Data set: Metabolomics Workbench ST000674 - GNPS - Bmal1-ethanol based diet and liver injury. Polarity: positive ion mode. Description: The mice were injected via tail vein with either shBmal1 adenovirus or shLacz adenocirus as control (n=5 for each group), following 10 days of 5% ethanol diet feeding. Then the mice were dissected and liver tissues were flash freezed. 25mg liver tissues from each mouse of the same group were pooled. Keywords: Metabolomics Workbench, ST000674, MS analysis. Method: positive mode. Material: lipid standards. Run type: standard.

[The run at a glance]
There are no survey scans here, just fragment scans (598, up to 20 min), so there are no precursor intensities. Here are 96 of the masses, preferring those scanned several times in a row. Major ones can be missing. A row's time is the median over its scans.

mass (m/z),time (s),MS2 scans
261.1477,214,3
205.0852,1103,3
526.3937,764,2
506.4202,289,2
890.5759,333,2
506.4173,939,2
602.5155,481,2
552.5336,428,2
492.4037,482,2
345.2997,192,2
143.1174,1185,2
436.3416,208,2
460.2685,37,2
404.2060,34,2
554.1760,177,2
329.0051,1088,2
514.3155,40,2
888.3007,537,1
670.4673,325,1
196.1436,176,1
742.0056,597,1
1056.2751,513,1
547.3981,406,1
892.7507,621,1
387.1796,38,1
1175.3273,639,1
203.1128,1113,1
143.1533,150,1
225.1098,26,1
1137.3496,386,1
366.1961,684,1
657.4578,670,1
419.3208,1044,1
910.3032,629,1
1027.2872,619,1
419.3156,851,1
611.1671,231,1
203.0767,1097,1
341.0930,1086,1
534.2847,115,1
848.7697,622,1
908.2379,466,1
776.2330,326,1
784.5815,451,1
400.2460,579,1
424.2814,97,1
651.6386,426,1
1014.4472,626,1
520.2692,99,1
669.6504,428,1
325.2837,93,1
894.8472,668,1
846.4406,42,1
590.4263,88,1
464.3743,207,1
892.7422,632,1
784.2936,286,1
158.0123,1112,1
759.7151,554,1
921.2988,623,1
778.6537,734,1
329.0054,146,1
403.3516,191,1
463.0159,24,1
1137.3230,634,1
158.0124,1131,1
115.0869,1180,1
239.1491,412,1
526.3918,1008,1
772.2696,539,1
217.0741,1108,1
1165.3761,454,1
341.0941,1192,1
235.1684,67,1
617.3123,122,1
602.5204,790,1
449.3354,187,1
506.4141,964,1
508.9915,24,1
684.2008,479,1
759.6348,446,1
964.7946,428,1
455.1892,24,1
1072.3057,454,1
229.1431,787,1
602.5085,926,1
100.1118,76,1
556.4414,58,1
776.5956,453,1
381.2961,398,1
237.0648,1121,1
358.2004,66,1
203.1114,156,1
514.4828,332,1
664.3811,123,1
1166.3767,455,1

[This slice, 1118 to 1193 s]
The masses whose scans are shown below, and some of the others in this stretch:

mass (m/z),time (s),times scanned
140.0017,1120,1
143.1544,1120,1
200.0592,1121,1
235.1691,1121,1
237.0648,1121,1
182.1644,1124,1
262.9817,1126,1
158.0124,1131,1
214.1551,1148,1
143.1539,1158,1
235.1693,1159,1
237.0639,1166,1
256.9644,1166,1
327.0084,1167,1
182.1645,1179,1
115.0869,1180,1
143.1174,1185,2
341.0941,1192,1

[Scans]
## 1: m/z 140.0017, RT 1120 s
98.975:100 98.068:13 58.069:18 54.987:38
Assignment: Likely inorganic or metal-containing ion.

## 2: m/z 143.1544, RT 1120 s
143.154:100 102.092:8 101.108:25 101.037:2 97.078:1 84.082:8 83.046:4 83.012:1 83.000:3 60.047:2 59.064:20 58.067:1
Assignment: C8H19N2+; most likely C8H18N2 as [M+H]+. No structure assigned.

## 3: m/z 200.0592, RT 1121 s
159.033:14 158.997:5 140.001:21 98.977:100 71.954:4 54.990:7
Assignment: Likely calcium adduct ion: CaC7H14NO3+.

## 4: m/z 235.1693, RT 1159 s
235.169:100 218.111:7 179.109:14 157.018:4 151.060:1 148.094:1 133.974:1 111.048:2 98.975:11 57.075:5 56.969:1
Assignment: Ion formula probably C15H23O2+. The call may need more than this one scan.

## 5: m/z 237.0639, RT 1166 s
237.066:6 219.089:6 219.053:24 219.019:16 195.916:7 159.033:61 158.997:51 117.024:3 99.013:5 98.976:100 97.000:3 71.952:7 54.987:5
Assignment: Likely metal adduct ion.

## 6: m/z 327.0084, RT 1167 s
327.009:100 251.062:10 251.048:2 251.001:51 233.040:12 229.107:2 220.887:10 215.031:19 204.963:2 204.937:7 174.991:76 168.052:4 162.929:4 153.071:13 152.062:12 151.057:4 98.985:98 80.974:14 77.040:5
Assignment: Ion formula probably C9H19Cl3O4P+. The call may need more than this one scan.

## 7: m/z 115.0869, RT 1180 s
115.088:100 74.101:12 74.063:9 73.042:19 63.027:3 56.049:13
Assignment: Ion formula probably C5H11N2O+. A better scan would help confirm this.

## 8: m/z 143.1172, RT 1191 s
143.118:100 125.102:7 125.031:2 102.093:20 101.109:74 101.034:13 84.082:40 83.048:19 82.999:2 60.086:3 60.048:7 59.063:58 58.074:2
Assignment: C7H15N2O+; most likely C7H14N2O as [M+H]+. No structure assigned.
Assigned peaks: 84.082: C5H10N+ (loss of C2H5NO); 101.109: C5H13N2+ (loss of C2H2O); 102.093: C5H12NO+ (loss of C2H3N); 143.118: C7H15N2O+ precursor

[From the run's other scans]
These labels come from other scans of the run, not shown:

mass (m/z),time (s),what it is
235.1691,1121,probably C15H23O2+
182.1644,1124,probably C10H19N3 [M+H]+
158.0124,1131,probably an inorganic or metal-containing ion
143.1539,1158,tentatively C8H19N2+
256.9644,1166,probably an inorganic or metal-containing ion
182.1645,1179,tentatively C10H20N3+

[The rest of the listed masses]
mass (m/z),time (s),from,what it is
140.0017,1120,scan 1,probably an inorganic or metal-containing ion
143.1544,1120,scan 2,probably C8H18N2 [M+H]+
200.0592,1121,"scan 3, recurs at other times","probably a calcium adduct ion (perhaps background, or a peak's tail)"
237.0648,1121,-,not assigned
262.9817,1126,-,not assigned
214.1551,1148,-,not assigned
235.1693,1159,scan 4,tentatively C15H23O2+
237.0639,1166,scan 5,probably a metal adduct ion
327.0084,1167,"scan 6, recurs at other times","tentatively C9H19Cl3O4P+ (perhaps background, or a peak's tail)"
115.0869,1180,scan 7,tentatively C5H11N2O+
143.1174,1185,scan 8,probably C7H14N2O [M+H]+
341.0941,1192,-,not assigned